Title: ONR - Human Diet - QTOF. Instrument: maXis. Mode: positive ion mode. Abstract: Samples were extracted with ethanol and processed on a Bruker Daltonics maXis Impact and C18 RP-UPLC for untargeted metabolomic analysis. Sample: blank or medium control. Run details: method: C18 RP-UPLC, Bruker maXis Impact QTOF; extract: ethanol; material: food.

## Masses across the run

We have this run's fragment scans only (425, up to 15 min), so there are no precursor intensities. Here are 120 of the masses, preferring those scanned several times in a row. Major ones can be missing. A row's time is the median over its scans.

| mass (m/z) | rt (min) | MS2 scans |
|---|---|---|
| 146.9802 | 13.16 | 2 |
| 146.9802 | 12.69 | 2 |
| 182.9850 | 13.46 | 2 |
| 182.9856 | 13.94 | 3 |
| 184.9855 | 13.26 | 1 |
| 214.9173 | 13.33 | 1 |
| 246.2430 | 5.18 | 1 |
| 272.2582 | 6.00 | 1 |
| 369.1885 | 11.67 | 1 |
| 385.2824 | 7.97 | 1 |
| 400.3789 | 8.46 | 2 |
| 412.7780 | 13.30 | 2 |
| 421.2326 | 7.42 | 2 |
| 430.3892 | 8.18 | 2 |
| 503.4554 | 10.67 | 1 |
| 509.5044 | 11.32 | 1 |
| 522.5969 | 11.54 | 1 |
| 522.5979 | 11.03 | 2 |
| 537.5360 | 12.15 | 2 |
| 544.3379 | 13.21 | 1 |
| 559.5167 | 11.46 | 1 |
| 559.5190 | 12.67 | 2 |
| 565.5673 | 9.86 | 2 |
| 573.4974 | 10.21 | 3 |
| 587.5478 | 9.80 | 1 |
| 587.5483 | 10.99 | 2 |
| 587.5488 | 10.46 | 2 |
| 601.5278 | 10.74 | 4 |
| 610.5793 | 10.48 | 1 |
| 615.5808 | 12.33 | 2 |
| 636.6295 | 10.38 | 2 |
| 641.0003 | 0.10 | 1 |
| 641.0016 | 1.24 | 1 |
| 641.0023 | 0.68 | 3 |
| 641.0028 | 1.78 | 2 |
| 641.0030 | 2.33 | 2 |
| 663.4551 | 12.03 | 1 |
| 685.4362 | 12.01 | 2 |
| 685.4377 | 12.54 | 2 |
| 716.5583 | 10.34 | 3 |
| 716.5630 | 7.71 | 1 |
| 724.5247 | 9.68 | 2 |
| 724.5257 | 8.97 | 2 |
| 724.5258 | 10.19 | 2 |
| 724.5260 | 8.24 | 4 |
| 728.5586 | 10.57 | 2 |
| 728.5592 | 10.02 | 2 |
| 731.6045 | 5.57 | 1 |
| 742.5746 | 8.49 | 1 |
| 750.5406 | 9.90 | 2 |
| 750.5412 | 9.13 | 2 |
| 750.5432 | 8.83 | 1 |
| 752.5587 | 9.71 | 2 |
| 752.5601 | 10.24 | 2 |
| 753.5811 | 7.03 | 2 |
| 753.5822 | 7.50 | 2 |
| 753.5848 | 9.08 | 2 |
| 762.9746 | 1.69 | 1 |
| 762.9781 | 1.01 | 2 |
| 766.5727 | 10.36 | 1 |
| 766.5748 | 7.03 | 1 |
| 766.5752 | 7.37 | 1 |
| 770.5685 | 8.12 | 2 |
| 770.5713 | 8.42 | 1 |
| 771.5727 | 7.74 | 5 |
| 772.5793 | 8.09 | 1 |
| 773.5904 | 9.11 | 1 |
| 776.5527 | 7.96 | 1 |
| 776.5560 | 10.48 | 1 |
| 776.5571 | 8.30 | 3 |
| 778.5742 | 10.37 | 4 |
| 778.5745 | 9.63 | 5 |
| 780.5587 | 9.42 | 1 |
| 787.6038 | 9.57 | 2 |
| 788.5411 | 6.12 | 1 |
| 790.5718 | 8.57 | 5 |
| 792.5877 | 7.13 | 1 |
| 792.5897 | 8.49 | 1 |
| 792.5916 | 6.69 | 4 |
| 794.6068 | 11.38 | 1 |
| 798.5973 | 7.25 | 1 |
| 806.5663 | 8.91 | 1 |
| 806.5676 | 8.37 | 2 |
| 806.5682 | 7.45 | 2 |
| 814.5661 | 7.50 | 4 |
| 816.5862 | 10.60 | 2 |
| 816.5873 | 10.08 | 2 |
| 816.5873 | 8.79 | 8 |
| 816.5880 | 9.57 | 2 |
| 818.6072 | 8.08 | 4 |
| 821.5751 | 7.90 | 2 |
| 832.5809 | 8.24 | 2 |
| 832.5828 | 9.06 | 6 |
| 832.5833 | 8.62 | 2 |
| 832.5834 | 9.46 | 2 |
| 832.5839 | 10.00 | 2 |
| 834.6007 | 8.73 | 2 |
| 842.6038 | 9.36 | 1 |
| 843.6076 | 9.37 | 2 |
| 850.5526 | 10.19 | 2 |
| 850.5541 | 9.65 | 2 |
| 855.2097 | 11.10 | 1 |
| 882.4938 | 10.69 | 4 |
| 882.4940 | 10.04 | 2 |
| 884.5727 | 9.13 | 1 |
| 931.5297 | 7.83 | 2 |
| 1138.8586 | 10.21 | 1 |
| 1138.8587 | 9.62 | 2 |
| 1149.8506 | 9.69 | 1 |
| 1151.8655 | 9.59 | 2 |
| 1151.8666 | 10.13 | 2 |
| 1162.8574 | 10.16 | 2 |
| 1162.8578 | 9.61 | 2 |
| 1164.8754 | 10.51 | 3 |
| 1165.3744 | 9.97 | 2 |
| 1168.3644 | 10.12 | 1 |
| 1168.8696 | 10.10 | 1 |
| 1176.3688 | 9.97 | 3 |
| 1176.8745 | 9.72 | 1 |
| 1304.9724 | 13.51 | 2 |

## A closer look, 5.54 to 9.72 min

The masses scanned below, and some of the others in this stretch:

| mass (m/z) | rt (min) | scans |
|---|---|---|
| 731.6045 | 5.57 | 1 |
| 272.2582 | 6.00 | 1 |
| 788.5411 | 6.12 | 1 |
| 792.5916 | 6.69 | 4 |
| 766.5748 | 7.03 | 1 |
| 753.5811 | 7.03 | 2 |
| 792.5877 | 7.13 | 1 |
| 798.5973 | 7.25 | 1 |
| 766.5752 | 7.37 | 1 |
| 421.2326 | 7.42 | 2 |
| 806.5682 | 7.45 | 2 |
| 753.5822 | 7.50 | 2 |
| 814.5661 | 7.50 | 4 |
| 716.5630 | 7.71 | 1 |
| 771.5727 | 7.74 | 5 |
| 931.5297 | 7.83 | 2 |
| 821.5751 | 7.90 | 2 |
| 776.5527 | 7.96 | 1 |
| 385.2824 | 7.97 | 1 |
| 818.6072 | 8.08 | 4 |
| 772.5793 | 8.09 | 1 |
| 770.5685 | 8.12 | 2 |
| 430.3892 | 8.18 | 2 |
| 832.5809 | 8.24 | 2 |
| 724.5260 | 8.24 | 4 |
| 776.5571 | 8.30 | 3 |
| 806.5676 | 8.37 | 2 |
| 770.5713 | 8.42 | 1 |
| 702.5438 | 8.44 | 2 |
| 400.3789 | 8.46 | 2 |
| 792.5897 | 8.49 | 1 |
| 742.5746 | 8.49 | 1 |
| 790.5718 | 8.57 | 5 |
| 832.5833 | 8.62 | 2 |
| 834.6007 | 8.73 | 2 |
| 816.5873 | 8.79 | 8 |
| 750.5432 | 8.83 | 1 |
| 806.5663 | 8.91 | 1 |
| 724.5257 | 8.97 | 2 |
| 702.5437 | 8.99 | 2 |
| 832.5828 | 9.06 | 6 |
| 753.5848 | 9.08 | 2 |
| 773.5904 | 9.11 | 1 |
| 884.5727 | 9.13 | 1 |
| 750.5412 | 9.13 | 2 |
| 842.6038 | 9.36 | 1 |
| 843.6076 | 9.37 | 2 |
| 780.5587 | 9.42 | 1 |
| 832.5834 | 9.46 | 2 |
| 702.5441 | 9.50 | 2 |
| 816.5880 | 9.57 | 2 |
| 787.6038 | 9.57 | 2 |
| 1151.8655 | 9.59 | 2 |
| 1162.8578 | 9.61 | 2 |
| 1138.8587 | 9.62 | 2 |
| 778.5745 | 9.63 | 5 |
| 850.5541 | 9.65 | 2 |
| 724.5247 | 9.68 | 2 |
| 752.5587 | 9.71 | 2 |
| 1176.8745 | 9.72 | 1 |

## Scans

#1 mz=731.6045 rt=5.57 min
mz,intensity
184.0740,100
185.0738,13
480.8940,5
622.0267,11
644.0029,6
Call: Fragments are those of a sphingomyelin. Mass fits SM 36:1;O2, C41H83N2O6P, as [M+H]+.

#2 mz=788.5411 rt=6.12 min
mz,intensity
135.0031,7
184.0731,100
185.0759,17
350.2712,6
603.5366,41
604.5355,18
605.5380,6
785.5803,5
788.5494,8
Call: PS 36:2, C42H78NO10P, [M+H]+; phosphatidylserine by its class-specific fragments.
Peak formulas, by exact mass: m/z 603.5366 C39H71O4+ | m/z 788.5494 precursor

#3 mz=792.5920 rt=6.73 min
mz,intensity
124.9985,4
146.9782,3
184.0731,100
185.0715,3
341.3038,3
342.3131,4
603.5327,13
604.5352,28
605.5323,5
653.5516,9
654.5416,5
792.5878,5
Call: Likely formula C46H82NO7P ([M+H]+, ion C46H83NO7P+). (p = 0.80). Likely class: Glycerophospholipids.
Peak formulas, by exact mass: m/z 603.5327 C39H71O4+ | m/z 653.5516 C43H73O4+ | m/z 654.5416 C35H77NO7P+ | m/z 792.5878 precursor

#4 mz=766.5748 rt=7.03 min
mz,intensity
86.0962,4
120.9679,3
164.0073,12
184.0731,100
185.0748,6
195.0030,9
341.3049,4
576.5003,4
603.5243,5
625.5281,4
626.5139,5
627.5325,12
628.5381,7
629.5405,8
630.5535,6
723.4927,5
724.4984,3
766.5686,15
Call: ether phosphatidylcholine; PC O-36:5; C44H80NO7P; [M+H]+.
Peak formulas, by exact mass: m/z 576.5003 C36H66NO4+ | m/z 627.5325 C41H71O4+ | m/z 766.5686 precursor

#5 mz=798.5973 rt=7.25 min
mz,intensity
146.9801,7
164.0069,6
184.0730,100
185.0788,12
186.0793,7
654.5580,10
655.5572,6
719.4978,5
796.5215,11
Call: Likely formula C45H84NO8P ([M+H]+, ion C45H85NO8P+). (p = 0.96). Likely class: Glycerophospholipids.
Peak formulas, by exact mass: m/z 654.5580 C39H77NO4P+

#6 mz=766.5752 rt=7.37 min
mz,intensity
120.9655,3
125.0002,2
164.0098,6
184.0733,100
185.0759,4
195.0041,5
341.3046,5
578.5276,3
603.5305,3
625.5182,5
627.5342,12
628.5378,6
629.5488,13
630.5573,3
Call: [M+H]+ of PC O-36:5, C44H80NO7P (rule-based lipid annotation).
Peak formulas, by exact mass: m/z 164.0098 C4H7NO4P+ | m/z 341.3046 C21H41O3+ | m/z 627.5342 C41H71O4+ | m/z 629.5488 C41H73O4+

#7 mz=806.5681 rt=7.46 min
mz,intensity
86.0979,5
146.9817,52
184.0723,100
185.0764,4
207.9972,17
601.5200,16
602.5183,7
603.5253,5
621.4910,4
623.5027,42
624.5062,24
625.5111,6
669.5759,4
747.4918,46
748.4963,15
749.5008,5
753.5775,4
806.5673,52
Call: The ion is C46H81NO8P+. (p = 0.95). Likely class: Glycerophospholipids.
Peak formulas, by exact mass: m/z 601.5200 C39H69O4+ | m/z 806.5673 precursor

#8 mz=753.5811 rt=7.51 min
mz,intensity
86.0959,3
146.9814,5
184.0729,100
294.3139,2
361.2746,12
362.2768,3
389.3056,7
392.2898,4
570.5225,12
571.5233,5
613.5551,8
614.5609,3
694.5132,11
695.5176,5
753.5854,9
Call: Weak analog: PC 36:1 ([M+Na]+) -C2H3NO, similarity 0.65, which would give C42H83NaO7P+.

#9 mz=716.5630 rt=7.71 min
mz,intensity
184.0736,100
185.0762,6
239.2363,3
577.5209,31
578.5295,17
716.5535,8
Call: Level 3: PC O-32:2 | C40H78NO7P | [M+H]+.
Peak formulas, by exact mass: m/z 577.5209 C37H69O4+ | m/z 578.5295 C33H73NO4P+ | m/z 716.5535 precursor

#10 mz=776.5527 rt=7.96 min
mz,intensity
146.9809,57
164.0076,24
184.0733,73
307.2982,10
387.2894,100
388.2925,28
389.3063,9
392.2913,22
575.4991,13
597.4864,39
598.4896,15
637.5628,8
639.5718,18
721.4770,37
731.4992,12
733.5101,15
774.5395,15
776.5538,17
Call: Ion formula probably C43H80NNaO7P+. (p = 0.77). Likely class: Glycerophospholipids.
Peak formulas, by exact mass: m/z 146.9809 C2H5NaO4P+ | m/z 164.0076 C2H8NNaO4P+ | m/z 307.2982 C19H40NaO+ | m/z 387.2894 C25H39O3+ | m/z 389.3063 C25H41O3+ | m/z 575.4991 C35H68NaO4+ | m/z 731.4992 C41H73NaO7P+ loss of C2H7N | m/z 776.5538 precursor

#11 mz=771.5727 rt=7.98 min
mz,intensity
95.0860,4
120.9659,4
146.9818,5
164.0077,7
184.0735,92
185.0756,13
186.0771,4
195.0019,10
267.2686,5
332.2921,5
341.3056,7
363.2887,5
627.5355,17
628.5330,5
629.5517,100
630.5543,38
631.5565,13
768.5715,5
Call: Ion formula probably C43H81NO8P+. What was isolated is the M+1 isotope of that ion. (p = 0.84)

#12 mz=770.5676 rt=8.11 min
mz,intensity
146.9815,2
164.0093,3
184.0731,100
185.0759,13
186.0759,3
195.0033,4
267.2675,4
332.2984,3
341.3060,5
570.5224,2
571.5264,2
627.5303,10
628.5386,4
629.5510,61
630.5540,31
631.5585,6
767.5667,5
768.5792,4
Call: The ion is C43H81NO8P+. (p = 1.00). Likely class: Glycerophospholipids.
Peak formulas, by exact mass: m/z 341.3060 C21H41O3+ | m/z 629.5510 C41H73O4+

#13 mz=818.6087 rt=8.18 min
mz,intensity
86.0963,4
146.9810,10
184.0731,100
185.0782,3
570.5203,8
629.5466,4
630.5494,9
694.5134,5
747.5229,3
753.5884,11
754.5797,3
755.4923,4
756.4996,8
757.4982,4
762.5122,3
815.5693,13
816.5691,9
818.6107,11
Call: The ion is C48H85NO7P+. (p = 0.99). Likely class: Glycerophospholipids.
Peak formulas, by exact mass: m/z 86.0963 C5H12N+ | m/z 818.6107 precursor

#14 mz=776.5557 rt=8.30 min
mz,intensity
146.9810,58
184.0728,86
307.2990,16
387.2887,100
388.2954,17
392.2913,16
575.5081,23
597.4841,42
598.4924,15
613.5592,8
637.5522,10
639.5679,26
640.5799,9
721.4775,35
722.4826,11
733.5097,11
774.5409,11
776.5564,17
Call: Likely formula C43H80NO7P ([M+Na]+, ion C43H80NNaO7P+). (p = 0.76). Likely class: Glycerophospholipids.
Peak formulas, by exact mass: m/z 146.9810 C2H5NaO4P+ | m/z 307.2990 C21H39O+ | m/z 388.2954 C19H44NNaO3P+ | m/z 575.5081 C40H65NO+• | m/z 598.4924 C33H70NNaO4P+ | m/z 639.5679 C41H76NaO3+ | m/z 776.5564 precursor

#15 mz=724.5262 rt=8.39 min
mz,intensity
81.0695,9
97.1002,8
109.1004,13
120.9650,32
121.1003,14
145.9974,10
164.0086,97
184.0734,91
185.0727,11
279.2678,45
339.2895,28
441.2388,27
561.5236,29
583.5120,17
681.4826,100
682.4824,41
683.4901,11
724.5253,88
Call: Ion formula probably C39H76NNaO7P+. (p = 0.69). Likely class: Glycerophospholipids.
Peak formulas, by exact mass: m/z 81.0695 C6H9+ | m/z 109.1004 C8H13+ | m/z 121.1003 C9H13+ | m/z 145.9974 C2H6NNaO3P+ | m/z 164.0086 C2H8NNaO4P+ | m/z 279.2678 C19H35O+ | m/z 339.2895 C21H39O3+ | m/z 441.2388 C21H39NaO6P+ | m/z 681.4826 C37H71NaO7P+ loss of C2H5N | m/z 724.5253 precursor

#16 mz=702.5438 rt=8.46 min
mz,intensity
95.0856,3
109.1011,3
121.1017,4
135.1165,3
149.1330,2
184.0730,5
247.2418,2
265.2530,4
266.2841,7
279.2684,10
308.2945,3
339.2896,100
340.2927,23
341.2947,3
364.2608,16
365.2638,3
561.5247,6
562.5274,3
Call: The ion is C39H77NO7P+. (p = 1.00). Likely class: Glycerophospholipids.
Peak formulas, by exact mass: m/z 266.2841 C18H36N+ | m/z 279.2684 C19H35O+ | m/z 339.2896 C21H39O3+ | m/z 364.2608 C18H39NO4P+ | m/z 561.5247 C37H69O3+

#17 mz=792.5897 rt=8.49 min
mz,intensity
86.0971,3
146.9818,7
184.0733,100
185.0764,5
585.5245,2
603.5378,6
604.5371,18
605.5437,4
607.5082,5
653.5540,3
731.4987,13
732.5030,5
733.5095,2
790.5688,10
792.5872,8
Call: Likely formula C46H82NO7P ([M+H]+, ion C46H83NO7P+). (p = 0.79) Likely class: Glycerophospholipids.

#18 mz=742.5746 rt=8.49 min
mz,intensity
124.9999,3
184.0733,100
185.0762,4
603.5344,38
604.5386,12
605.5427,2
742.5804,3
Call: Lipid: PC O-34:3 (C42H80NO7P, [M+H]+).
Peak formulas, by exact mass: m/z 603.5344 C39H71O4+ | m/z 742.5804 precursor

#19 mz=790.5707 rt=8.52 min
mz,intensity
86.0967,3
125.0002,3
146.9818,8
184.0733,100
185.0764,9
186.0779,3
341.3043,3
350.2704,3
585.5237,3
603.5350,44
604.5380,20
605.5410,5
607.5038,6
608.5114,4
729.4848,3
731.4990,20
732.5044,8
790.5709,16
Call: Ion formula probably C44H82NNaO7P+. (p = 0.70). Likely class: Glycerophospholipids. This scan alone may not settle the call.
Peak formulas, by exact mass: m/z 146.9818 C2H5NaO4P+ | m/z 731.4990 C41H73NaO7P+ loss of C3H9N | m/z 790.5709 precursor

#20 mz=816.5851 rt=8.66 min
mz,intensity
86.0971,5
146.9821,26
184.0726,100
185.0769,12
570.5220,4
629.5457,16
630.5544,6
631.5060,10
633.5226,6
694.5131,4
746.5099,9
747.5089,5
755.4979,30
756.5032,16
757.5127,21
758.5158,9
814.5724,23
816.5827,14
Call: Ion formula probably C46H84NNaO7P+. (p = 0.80). Likely class: Glycerophospholipids. This scan alone may not settle the call.
Peak formulas, by exact mass: m/z 86.0971 C5H12N+ | m/z 146.9821 C2H5NaO4P+ | m/z 570.5220 C36H69NNaO2+ | m/z 629.5457 C39H74NaO4+ | m/z 694.5131 C38H74NNaO6P+ | m/z 746.5099 C41H74NNaO7P+ loss of C5H10 | m/z 757.5127 C43H75NaO7P+ loss of C3H9N | m/z 816.5827 precursor

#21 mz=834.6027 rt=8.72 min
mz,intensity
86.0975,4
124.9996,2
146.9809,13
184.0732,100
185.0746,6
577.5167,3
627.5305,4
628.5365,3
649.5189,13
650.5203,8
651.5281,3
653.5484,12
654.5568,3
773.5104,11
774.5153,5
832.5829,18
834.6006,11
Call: Lipid PC 40:6 (C48H84NO8P, [M+H]+); chains and positions are not fixed. (p = 0.91)

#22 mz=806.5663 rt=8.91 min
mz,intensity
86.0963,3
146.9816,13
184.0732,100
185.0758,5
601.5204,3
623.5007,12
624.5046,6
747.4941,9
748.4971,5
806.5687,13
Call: Likely formula C46H80NO8P ([M+H]+, ion C46H81NO8P+). (p = 0.90). Likely class: Glycerophospholipids.
Peak formulas, by exact mass: m/z 623.5007 C34H72O7P+ | m/z 747.4941 C43H72O8P+ loss of C3H9N | m/z 806.5687 precursor

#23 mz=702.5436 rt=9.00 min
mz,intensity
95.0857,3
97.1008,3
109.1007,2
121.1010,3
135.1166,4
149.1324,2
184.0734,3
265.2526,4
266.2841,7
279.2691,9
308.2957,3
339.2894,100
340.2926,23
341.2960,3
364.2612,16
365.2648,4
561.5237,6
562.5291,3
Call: Likely formula C39H76NO7P ([M+H]+, ion C39H77NO7P+). (p = 0.97). Likely class: Glycerophospholipids.
Peak formulas, by exact mass: m/z 135.1166 C10H15+ | m/z 265.2526 C18H33O+ | m/z 266.2841 C18H36N+ | m/z 279.2691 C19H35O+ | m/z 339.2894 C21H39O3+ | m/z 364.2612 C18H39NO4P+ | m/z 561.5237 C37H69O3+

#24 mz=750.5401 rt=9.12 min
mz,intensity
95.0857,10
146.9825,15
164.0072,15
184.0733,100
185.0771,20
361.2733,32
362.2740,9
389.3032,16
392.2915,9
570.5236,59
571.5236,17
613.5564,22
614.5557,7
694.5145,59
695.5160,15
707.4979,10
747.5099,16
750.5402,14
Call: Ion formula probably C43H77NO7P+. This scan alone may not settle the call. (p = 0.69).
Peak formulas, by exact mass: m/z 95.0857 C7H11+ | m/z 361.2733 C23H37O3+ | m/z 392.2915 C20H43NO4P+ | m/z 570.5236 C38H68NO2+ | m/z 613.5564 C41H73O3+ | m/z 694.5145 C40H73NO6P+ loss of C3H4O | m/z 750.5402 precursor

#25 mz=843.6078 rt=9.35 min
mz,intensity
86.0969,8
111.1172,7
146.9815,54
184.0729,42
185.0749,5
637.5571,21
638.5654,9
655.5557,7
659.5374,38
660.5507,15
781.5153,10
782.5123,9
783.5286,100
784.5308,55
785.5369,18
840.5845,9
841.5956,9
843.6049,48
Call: Unknown.

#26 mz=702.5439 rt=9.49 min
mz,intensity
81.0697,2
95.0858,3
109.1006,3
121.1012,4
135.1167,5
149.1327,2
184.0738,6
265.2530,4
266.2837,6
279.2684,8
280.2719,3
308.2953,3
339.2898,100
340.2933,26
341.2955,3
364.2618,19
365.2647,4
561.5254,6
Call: The ion is C39H77NO7P+. (p = 1.00). Likely class: Glycerophospholipids.
Peak formulas, by exact mass: m/z 135.1167 C10H15+ | m/z 265.2530 C18H33O+ | m/z 266.2837 C18H36N+ | m/z 279.2684 C19H35O+ | m/z 339.2898 C21H39O3+ | m/z 364.2618 C18H39NO4P+ | m/z 561.5254 C37H69O3+

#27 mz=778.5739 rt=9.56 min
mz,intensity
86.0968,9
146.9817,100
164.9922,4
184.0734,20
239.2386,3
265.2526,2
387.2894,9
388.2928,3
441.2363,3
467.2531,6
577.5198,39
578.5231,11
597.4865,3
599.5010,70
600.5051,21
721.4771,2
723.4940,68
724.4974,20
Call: The ion is C45H81NO7P+. This scan alone may not settle the call. Much of the strong signal is not assigned to this ion.

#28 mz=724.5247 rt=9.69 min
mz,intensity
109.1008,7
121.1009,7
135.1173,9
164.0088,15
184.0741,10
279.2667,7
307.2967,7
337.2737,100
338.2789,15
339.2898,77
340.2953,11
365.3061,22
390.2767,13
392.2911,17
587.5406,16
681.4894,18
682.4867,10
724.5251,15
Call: Unassigned.

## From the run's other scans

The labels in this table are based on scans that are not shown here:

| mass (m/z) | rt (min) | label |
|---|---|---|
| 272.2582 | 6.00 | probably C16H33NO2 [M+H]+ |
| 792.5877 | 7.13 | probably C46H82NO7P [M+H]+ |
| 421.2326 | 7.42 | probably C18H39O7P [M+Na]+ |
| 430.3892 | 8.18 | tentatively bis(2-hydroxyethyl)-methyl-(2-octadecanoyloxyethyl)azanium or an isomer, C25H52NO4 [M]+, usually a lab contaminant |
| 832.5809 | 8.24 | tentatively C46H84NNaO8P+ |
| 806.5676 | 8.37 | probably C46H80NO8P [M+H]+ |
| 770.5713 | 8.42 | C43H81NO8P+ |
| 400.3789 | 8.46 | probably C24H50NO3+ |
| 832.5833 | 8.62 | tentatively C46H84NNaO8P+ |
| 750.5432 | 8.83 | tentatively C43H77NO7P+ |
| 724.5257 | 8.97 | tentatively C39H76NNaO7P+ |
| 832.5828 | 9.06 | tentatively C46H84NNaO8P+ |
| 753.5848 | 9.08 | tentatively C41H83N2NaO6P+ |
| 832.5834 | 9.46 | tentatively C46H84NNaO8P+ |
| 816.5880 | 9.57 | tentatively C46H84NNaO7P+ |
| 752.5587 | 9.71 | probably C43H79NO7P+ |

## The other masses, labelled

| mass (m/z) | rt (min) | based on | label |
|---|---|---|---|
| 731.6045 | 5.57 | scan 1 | SM 36:1;O2, C41H83N2O6P [M+H]+ |
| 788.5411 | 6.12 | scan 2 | PS 36:2, C42H78NO10P [M+H]+ |
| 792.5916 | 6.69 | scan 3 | probably C46H82NO7P [M+H]+ |
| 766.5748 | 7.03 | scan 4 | PC O-36:5, C44H80NO7P [M+H]+ |
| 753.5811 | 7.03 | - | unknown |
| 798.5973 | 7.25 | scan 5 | probably C45H84NO8P [M+H]+ |
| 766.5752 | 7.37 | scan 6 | PC O-36:5, C44H80NO7P [M+H]+ |
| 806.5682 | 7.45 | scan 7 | C46H81NO8P+ |
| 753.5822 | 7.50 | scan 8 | unknown |
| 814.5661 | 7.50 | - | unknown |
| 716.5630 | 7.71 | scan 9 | PC O-32:2, C40H78NO7P [M+H]+ |
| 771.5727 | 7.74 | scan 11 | perhaps an isotope peak of C43H81NO8P+ |
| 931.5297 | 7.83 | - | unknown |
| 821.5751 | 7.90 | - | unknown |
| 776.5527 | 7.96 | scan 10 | tentatively C43H80NNaO7P+ |
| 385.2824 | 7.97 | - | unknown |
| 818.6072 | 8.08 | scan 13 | C48H85NO7P+ |
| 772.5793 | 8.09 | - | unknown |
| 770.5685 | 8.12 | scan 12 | C43H81NO8P+ |
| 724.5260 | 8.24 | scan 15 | tentatively C39H76NNaO7P+ |
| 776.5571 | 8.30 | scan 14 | probably C43H80NO7P [M+Na]+ |
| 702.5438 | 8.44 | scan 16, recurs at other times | C39H77NO7P+ (perhaps background, or a peak's tail) |
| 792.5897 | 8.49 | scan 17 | probably C46H82NO7P [M+H]+ |
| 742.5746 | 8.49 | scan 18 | PC O-34:3, C42H80NO7P [M+H]+ |
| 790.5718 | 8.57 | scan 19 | tentatively C44H82NNaO7P+ |
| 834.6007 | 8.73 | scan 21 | PC 40:6, C48H84NO8P [M+H]+ |
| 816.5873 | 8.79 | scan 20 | tentatively C46H84NNaO7P+ |
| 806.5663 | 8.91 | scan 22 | probably C46H80NO8P [M+H]+ |
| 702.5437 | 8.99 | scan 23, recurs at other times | probably C39H76NO7P [M+H]+ (perhaps background, or a peak's tail) |
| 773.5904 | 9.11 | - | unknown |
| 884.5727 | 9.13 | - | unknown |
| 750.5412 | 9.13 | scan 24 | tentatively C43H77NO7P+ |
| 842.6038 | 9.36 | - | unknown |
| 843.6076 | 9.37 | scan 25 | unknown |
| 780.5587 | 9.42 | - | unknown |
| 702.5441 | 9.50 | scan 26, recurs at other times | C39H77NO7P+ (perhaps background, or a peak's tail) |
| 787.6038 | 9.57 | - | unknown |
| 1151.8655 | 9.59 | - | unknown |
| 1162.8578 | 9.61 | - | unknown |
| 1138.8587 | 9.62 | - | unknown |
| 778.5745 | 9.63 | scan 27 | probably C45H81NO7P+ (the spectrum may be mixed) |
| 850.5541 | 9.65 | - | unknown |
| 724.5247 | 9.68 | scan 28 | unknown |
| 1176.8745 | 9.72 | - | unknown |